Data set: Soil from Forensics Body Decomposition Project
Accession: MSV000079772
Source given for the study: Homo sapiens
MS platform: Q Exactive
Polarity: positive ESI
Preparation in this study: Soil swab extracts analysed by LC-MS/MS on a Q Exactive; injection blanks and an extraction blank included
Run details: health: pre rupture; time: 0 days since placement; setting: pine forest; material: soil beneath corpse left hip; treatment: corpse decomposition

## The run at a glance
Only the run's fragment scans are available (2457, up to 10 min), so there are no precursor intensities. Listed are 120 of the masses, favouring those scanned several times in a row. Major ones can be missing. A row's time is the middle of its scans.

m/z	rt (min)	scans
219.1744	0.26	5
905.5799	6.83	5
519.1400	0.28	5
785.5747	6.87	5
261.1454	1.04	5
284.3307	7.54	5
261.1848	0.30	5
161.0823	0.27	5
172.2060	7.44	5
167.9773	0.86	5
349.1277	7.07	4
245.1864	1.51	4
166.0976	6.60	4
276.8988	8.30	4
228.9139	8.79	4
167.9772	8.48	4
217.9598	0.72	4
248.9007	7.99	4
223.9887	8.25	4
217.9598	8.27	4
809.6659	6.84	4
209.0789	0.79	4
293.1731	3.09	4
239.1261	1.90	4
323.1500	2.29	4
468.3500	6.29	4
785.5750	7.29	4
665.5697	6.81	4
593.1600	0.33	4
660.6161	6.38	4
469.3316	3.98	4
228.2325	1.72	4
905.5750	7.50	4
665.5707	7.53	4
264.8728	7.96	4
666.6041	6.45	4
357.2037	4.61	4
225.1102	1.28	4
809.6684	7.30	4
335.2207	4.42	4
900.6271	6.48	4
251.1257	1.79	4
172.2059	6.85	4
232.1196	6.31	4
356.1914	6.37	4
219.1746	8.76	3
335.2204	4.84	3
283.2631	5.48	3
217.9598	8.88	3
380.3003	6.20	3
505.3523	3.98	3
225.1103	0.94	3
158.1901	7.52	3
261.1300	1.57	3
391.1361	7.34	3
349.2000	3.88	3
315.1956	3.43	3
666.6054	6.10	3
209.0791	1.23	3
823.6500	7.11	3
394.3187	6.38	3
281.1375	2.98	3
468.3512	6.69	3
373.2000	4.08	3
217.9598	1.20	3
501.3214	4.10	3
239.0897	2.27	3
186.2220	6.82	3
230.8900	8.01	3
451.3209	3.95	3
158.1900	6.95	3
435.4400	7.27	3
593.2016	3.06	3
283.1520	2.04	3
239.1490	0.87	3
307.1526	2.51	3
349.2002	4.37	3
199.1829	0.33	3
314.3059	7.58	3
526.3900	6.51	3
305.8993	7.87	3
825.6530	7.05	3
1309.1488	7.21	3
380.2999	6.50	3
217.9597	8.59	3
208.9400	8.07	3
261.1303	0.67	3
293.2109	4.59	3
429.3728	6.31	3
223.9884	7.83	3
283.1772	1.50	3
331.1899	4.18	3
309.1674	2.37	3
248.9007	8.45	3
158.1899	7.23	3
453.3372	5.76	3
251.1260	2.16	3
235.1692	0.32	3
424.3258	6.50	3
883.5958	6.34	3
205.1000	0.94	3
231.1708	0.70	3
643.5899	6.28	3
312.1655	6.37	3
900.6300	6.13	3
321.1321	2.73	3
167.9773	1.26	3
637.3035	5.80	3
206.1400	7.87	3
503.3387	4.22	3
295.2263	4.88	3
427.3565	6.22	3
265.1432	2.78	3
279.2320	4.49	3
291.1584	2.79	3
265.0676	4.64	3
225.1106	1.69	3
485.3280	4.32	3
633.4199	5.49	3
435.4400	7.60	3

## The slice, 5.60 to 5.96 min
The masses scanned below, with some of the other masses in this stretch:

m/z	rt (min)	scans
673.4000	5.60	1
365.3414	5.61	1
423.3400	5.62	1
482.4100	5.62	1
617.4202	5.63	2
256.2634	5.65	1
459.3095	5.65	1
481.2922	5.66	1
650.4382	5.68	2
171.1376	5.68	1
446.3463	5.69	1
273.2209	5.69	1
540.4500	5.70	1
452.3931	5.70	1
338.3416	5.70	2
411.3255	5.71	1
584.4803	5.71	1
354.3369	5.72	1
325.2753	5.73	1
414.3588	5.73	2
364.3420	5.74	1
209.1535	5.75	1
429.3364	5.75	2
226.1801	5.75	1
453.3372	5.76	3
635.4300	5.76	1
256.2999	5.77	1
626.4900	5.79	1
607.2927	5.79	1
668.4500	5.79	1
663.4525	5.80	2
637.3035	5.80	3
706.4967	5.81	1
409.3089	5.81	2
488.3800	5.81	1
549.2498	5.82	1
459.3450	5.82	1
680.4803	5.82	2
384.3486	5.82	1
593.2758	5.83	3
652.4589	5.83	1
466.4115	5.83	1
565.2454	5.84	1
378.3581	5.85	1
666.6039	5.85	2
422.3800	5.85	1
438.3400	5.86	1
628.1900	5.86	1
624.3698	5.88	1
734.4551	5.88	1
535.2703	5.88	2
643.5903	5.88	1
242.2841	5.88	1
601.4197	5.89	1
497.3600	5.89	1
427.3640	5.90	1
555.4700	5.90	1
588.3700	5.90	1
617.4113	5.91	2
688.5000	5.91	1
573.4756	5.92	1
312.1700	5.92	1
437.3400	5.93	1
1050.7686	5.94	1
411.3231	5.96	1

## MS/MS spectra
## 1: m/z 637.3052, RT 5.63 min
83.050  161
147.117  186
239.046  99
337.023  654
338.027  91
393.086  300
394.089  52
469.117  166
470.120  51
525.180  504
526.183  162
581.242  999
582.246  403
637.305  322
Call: Ion formula probably C33H51O8P2+. Estimated probability 0.58.
Peak formulas, by exact mass: 83.050 C5H7O+ | 147.117 C11H15+ | 239.046 C11H12O4P+ | 337.023 C11H15O8P2+ | 393.086 C15H23O8P2+ | 469.117 C21H27O8P2+ | 525.180 C25H35O8P2+ | 581.242 C29H43O8P2+ (C4H8 lost) | 637.305 precursor

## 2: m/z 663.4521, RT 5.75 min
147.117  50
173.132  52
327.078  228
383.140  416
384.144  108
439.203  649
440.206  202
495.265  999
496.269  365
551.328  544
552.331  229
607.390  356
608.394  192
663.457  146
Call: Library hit: Tris(2,4-di-tert-butylphenyl)phosphate; C42H63O4P; [M+H]+; CC(C)(C)c1ccc(OP(=O)(Oc2ccc(C(C)(C)C)cc2C(C)(C)C)Oc2ccc(C(C)(C)C)cc2C(C)(C)C)c(C(C)(C)C)c1.
Peak formulas, by exact mass: 327.078 C18H16O4P+ | 383.140 C22H24O4P+ | 439.203 C26H32O4P+ | 495.265 C30H40O4P+ | 551.328 C34H48O4P+ | 607.390 C38H56O4P+ (C4H8 lost) | 663.457 precursor

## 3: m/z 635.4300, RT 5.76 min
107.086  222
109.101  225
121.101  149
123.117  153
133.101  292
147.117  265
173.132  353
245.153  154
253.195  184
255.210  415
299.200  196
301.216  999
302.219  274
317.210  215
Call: Ion formula probably C40H59O6+. Estimated probability 0.74.
Peak formulas, by exact mass: 107.086 C8H11+ | 109.101 C8H13+ | 123.117 C9H15+ | 147.117 C11H15+ | 173.132 C13H17+ | 245.153 C16H21O2+ | 253.195 C19H25+ | 255.210 C19H27+ | 299.200 C20H27O2+ | 301.216 C20H29O2+ | 317.210 C20H29O3+

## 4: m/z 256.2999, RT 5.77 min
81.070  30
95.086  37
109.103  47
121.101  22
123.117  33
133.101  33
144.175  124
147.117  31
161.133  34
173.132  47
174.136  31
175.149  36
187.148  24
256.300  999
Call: Composition C17H38N+; not identified further.

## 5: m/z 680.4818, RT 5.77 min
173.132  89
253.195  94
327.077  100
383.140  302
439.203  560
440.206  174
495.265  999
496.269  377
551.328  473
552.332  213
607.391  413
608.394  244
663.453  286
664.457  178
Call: Comes out with scan 2, and together they fit one molecule, C42H63O4P, as [M+H]+ there and [M+NH4]+ here. [M+NH4]+ of C42H63O4P, probably Tris(2,4-di-tert-butylphenyl)phosphate, CC(C)(C)c1ccc(OP(=O)(Oc2ccc(C(C)(C)C)cc2C(C)(C)C)Oc2ccc(C(C)(C)C)cc2C(C)(C)C)c(C(C)(C)C)c1. Estimated probability 0.83.
Peak formulas, by exact mass: 173.132 C13H17+ | 253.195 C19H25+ | 327.077 C18H16O4P+ | 383.140 C22H24O4P+ | 439.203 C26H32O4P+ | 495.265 C30H40O4P+ | 551.328 C34H48O4P+ | 607.391 C38H56O4P+ (C4H11N lost) | 663.453 C42H64O4P+ (NH3 lost) | 664.457 C42H65O4P+•
Candidates for C42H63O4P [M+NH4]+, with the chance of each: Tris(2,4-di-tert-butylphenyl)phosphate, CC(C)(C)c1ccc(OP(=O)(Oc2ccc(C(C)(C)C)cc2C(C)(C)C)Oc2ccc(C(C)(C)C)cc2C(C)(C)C)c(C(C)(C)C)c1 83% | other 17%

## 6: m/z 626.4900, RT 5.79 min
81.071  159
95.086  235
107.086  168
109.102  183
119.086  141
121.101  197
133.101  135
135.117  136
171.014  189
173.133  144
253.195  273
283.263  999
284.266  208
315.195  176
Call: By mass alone: 173.133 C13H17+, 135.117 C10H15+, 119.086 C9H11+, 109.102 C8H13+, 107.086 C8H11+, 95.086 C7H11+, 81.071 C6H9+. No formula scored well. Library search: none.

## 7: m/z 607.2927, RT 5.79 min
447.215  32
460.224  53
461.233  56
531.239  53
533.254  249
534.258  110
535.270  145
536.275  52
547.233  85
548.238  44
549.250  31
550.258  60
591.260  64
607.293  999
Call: Ion formula probably C36H39N4O5+. The call may need more than this one scan. Estimated probability 0.54.
Peak formulas, by exact mass: 531.239 C33H31N4O3+ (C3H8O2 lost) | 533.254 C33H33N4O3+ (C3H6O2 lost) | 535.270 C33H35N4O3+ (C3H4O2 lost) | 547.233 C33H31N4O4+ (C3H8O lost) | 548.238 C33H32N4O4+• | 549.250 C33H33N4O4+ (C3H6O lost) | 550.258 C35H36NO5+ (CH3N3 lost) | 591.260 C35H35N4O5+ (CH4 lost) | 607.293 precursor

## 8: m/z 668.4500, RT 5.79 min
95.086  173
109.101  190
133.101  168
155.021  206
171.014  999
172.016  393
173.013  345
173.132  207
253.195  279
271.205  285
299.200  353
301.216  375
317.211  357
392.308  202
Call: By mass alone: 173.132 C13H17+, 109.101 C8H13+, 95.086 C7H11+. No formula scored well. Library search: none.

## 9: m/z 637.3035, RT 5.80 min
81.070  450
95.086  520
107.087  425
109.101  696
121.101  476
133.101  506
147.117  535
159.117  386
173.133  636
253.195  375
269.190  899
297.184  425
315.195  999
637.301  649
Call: Ion formula probably C37H41N4O6+. This scan alone may not settle the call. Estimated probability 0.79.
Peak formulas, by exact mass: 81.070 C6H9+ | 95.086 C7H11+ | 109.101 C8H13+ | 147.117 C11H15+ | 159.117 C12H15+ | 173.133 C13H17+ | 253.195 C19H25+ | 269.190 C19H25O+ | 297.184 C20H25O2+ | 315.195 C20H27O3+ | 637.301 precursor

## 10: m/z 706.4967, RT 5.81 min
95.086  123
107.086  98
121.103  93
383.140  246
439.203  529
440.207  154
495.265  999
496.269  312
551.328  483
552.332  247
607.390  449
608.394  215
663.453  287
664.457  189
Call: By mass alone: 107.086 C8H11+, 95.086 C7H11+. No formula scored well. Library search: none.

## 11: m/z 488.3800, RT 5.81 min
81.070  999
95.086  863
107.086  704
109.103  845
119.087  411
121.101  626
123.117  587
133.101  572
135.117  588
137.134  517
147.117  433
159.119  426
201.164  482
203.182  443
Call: By mass alone: 147.117 C11H15+, 135.117 C10H15+, 123.117 C9H15+, 107.086 C8H11+, 95.086 C7H11+, 81.070 C6H9+. No formula scored well. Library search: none.

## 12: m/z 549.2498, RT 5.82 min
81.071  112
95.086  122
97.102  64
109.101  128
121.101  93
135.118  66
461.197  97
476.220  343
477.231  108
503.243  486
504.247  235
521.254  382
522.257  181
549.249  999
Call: Neutral losses: CO to 521.254, CH2O2 to 503.243. By mass alone: 109.101 C8H13+, 97.102 C7H13+, 95.086 C7H11+. No formula scored well. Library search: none.

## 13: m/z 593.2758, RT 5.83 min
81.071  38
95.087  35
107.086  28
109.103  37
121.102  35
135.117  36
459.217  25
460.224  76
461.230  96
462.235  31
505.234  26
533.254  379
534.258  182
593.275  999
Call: Neutral losses: C2H4O2 to 533.254. By mass alone: 135.117 C10H15+, 107.086 C8H11+, 81.071 C6H9+. No formula scored well. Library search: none.

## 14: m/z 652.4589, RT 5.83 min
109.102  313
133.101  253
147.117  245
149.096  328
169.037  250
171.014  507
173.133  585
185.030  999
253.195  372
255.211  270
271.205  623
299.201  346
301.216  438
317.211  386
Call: Ion formula probably C40H62NO6+. This scan alone may not settle the call. Estimated probability 0.76.
Peak formulas, by exact mass: 109.102 C8H13+ | 147.117 C11H15+ | 149.096 C10H13O+ | 169.037 C7H7NO4+• | 173.133 C13H17+ | 253.195 C19H25+ | 255.211 C19H27+ | 271.205 C19H27O+ | 299.201 C20H27O2+ | 301.216 C20H29O2+ | 317.211 C20H29O3+

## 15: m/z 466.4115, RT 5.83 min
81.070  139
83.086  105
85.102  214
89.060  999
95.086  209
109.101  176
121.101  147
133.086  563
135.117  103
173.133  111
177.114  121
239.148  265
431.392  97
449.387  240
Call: Tentatively CCCCCCCCCCCCCCCOCCOCCOCCOCCOCCO or a related isomer (C25H52O6, [M+NH4]+). Estimated probability 0.52. Likely class: Organooxygen compounds.
Peak formulas, by exact mass: 81.070 C6H9+ | 83.086 C6H11+ | 85.102 C6H13+ | 95.086 C7H11+ | 109.101 C8H13+ | 135.117 C10H15+ | 173.133 C13H17+ | 239.148 C10H23O6+ | 449.387 C25H53O6+ (NH3 lost)
Candidates for C25H52O6 [M+NH4]+, with the chance of each: CCCCCCCCCCCCCCCOCCOCCOCCOCCOCCO 34% | other 66%

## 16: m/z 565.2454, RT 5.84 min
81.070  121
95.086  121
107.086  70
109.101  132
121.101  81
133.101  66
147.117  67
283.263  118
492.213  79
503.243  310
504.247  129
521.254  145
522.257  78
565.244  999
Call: Neutral losses: CO2 to 521.254. By mass alone: 147.117 C11H15+, 109.101 C8H13+, 107.086 C8H11+, 95.086 C7H11+, 81.070 C6H9+. No formula scored well. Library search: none.

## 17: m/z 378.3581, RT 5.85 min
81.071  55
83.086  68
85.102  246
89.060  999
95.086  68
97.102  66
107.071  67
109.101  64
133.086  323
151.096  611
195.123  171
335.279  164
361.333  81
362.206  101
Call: Tentatively 2-[2-(2-pentadecoxyethoxy)ethoxy]ethanol, CCCCCCCCCCCCCCCOCCOCCOCCO or a related isomer (C21H44O4, [M+NH4]+). Estimated probability 0.62. Likely class: Organooxygen compounds.
Peak formulas, by exact mass: 83.086 C6H11+ | 85.102 C6H13+ | 95.086 C7H11+ | 97.102 C7H13+ | 107.071 C4H11O3+ | 109.101 C8H13+ | 151.096 C6H15O4+ | 361.333 C21H45O4+ (NH3 lost)

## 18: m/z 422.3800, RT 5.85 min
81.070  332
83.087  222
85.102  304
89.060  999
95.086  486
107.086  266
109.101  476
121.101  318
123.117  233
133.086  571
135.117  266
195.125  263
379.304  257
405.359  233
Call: By mass alone: 135.117 C10H15+, 123.117 C9H15+, 109.101 C8H13+, 107.086 C8H11+, 95.086 C7H11+, 89.060 C4H9O2+, 85.102 C6H13+, 81.070 C6H9+. No formula scored well. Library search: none.

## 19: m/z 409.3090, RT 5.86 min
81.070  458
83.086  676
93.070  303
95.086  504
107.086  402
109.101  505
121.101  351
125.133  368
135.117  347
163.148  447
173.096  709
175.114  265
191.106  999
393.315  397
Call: By mass alone: 163.148 C12H19+, 135.117 C10H15+, 125.133 C9H17+, 109.101 C8H13+, 107.086 C8H11+, 95.086 C7H11+, 93.070 C7H9+, 83.086 C6H11+, 81.070 C6H9+. No formula scored well. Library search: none. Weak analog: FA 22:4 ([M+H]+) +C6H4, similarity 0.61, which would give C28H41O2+.

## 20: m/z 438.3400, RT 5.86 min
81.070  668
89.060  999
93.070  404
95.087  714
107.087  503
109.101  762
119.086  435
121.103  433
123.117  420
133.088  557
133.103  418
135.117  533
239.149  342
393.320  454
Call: Neutral losses: CH3NO to 393.320. By mass alone: 135.117 C10H15+, 123.117 C9H15+, 119.086 C9H11+, 109.101 C8H13+, 93.070 C7H9+, 89.060 C4H9O2+, 81.070 C6H9+. No formula scored well. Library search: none.

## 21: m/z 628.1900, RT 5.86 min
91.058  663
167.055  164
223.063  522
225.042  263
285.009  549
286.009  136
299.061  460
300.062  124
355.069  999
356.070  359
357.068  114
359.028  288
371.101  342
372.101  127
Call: Likely siloxane background ion. Estimated probability 0.95.

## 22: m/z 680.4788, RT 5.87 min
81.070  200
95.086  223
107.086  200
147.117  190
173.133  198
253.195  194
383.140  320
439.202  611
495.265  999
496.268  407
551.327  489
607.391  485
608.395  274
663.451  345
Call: Elutes with scan 2, and together they fit one molecule, C42H63O4P, as [M+H]+ there and [M+NH4]+ here. [M+NH4]+ of C42H63O4P, probably Tris(2,4-di-tert-butylphenyl)phosphate, CC(C)(C)c1ccc(OP(=O)(Oc2ccc(C(C)(C)C)cc2C(C)(C)C)Oc2ccc(C(C)(C)C)cc2C(C)(C)C)c(C(C)(C)C)c1. This scan alone may not settle the call. Estimated probability 0.78.
Peak formulas, by exact mass: 81.070 C6H9+ | 95.086 C7H11+ | 107.086 C8H11+ | 147.117 C11H15+ | 173.133 C13H17+ | 383.140 C22H24O4P+ | 439.202 C26H32O4P+ | 495.265 C30H40O4P+ | 551.327 C34H48O4P+ | 607.391 C38H56O4P+ (C4H11N lost) | 608.395 C38H57O4P+• | 663.451 C42H64O4P+ (NH3 lost)
Candidates for C42H63O4P [M+NH4]+, with the chance of each: Tris(2,4-di-tert-butylphenyl)phosphate, CC(C)(C)c1ccc(OP(=O)(Oc2ccc(C(C)(C)C)cc2C(C)(C)C)Oc2ccc(C(C)(C)C)cc2C(C)(C)C)c(C(C)(C)C)c1 78% | other 22%

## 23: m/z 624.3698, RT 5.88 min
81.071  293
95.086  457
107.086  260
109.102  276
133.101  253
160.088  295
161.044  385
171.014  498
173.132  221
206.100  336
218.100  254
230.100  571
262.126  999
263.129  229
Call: By mass alone: 173.132 C13H17+, 109.102 C8H13+, 107.086 C8H11+, 95.086 C7H11+, 81.071 C6H9+. No formula scored well. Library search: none.

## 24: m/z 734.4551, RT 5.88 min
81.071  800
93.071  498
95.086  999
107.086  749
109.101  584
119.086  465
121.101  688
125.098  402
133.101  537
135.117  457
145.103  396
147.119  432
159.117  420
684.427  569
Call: By mass alone: 159.117 C12H15+, 135.117 C10H15+, 119.086 C9H11+, 109.101 C8H13+, 107.086 C8H11+, 95.086 C7H11+, 81.071 C6H9+. No formula scored well. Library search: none.

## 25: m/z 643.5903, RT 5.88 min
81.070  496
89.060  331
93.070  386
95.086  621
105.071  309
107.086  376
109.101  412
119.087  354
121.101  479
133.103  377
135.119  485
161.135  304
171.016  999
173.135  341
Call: By mass alone: 109.101 C8H13+, 107.086 C8H11+, 95.086 C7H11+, 93.070 C7H9+, 89.060 C4H9O2+, 81.070 C6H9+. No formula scored well. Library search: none.

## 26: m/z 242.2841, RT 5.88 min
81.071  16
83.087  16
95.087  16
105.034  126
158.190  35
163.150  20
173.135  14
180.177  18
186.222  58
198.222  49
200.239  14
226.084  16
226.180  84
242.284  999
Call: Ion formula probably C16H36N+. This scan alone may not settle the call.

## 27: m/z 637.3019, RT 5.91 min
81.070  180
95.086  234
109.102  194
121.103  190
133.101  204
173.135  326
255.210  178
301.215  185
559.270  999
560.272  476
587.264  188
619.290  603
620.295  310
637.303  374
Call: Ion formula probably C37H41N4O6+. This scan alone may not settle the call. Estimated probability 0.70.
Peak formulas, by exact mass: 81.070 C6H9+ | 95.086 C7H11+ | 109.102 C8H13+ | 255.210 C19H27+ | 559.270 C35H35N4O3+ (C2H6O3 lost) | 587.264 C36H35N4O4+ | 619.290 C37H39N4O5+ (H2O lost) | 620.295 C37H40N4O5+• | 637.303 precursor

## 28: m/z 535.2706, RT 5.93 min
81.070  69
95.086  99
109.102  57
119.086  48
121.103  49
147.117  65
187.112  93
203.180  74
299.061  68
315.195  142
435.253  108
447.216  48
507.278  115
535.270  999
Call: Neutral losses: CO to 507.278. By mass alone: 147.117 C11H15+, 119.086 C9H11+, 109.102 C8H13+, 95.086 C7H11+, 81.070 C6H9+. No formula scored well. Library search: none.

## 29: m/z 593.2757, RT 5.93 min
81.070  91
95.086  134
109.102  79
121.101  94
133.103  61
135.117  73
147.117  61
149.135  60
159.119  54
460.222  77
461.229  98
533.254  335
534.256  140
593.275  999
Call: Neutral losses: C2H4O2 to 533.254. By mass alone: 147.117 C11H15+, 135.117 C10H15+, 109.102 C8H13+, 95.086 C7H11+, 81.070 C6H9+. No formula scored well. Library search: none.

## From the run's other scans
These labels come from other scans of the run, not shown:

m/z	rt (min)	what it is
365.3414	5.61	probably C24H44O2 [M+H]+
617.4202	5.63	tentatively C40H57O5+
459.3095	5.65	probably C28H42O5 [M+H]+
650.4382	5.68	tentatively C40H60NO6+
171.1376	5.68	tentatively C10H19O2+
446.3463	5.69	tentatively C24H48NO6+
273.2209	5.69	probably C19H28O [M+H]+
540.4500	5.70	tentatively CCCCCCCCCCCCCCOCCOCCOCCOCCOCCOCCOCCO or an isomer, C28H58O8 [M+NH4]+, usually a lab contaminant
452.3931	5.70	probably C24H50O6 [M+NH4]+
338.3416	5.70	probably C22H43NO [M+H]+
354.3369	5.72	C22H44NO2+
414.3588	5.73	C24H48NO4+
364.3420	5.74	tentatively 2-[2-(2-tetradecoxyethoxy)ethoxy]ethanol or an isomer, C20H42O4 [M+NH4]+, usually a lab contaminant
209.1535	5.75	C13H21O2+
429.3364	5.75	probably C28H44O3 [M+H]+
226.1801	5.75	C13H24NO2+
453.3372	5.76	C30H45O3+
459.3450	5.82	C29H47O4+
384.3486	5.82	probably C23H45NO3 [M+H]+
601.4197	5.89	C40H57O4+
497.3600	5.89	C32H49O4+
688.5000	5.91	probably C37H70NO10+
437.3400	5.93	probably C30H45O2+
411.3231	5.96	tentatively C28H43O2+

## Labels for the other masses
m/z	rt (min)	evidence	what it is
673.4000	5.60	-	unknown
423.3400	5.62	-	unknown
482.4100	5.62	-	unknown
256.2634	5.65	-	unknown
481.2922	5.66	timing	probably [M+Na]+ of the molecule that gives 459.3095 (C28H42O5)
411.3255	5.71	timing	probably [M+H-H2O]+ of the molecule that gives 429.3364 (C28H44O3)
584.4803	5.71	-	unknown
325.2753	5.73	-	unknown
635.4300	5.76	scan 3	tentatively C40H59O6+
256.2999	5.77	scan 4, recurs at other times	probably C17H38N+ (perhaps background, or a peak's tail)
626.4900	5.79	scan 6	unknown
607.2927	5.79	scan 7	tentatively C36H39N4O5+
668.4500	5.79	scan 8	unknown
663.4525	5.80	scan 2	putatively Tris(2,4-di-tert-butylphenyl)phosphate, C42H63O4P [M+H]+, usually a lab contaminant
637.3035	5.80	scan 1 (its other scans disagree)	tentatively C33H51O8P2+
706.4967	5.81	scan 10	unknown
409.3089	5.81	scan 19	unknown
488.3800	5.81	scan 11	unknown
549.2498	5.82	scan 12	unknown
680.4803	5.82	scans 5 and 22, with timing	probably [M+NH4]+ of the molecule that gives 663.4525 (putatively Tris(2,4-di-tert-butylphenyl)phosphate), usually a lab contaminant
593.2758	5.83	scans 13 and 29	unknown
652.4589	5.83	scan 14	tentatively C40H62NO6+
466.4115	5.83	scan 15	tentatively CCCCCCCCCCCCCCCOCCOCCOCCOCCOCCO or an isomer, C25H52O6 [M+NH4]+, usually a lab contaminant
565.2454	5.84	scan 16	unknown
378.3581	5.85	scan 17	tentatively 2-[2-(2-pentadecoxyethoxy)ethoxy]ethanol or an isomer, C21H44O4 [M+NH4]+, usually a lab contaminant
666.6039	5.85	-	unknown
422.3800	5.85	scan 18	unknown
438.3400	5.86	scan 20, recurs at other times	unknown (perhaps background, or a peak's tail)
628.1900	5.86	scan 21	probably a siloxane background ion
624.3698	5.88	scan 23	unknown
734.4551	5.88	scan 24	unknown
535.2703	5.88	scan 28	unknown
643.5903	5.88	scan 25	unknown
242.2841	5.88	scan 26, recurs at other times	tentatively C16H36N+ (perhaps background, or a peak's tail)
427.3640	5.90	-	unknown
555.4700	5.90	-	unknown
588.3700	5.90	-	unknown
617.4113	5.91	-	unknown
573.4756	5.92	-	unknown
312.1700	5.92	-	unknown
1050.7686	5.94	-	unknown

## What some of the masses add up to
- At 5.65 min, 2 masses probably come from one molecule, C28H42O5: 459.3095 [M+H]+ and 481.2922 [M+Na]+.
- At 5.75 min, 2 masses probably come from one molecule, C28H44O3: 429.3364 [M+H]+ and 411.3255 [M+H-H2O]+.
- At 5.80 min, 2 masses probably come from one molecule, putatively Tris(2,4-di-tert-butylphenyl)phosphate (C42H63O4P), usually a lab contaminant: 663.4525 [M+H]+ and 680.4803 [M+NH4]+.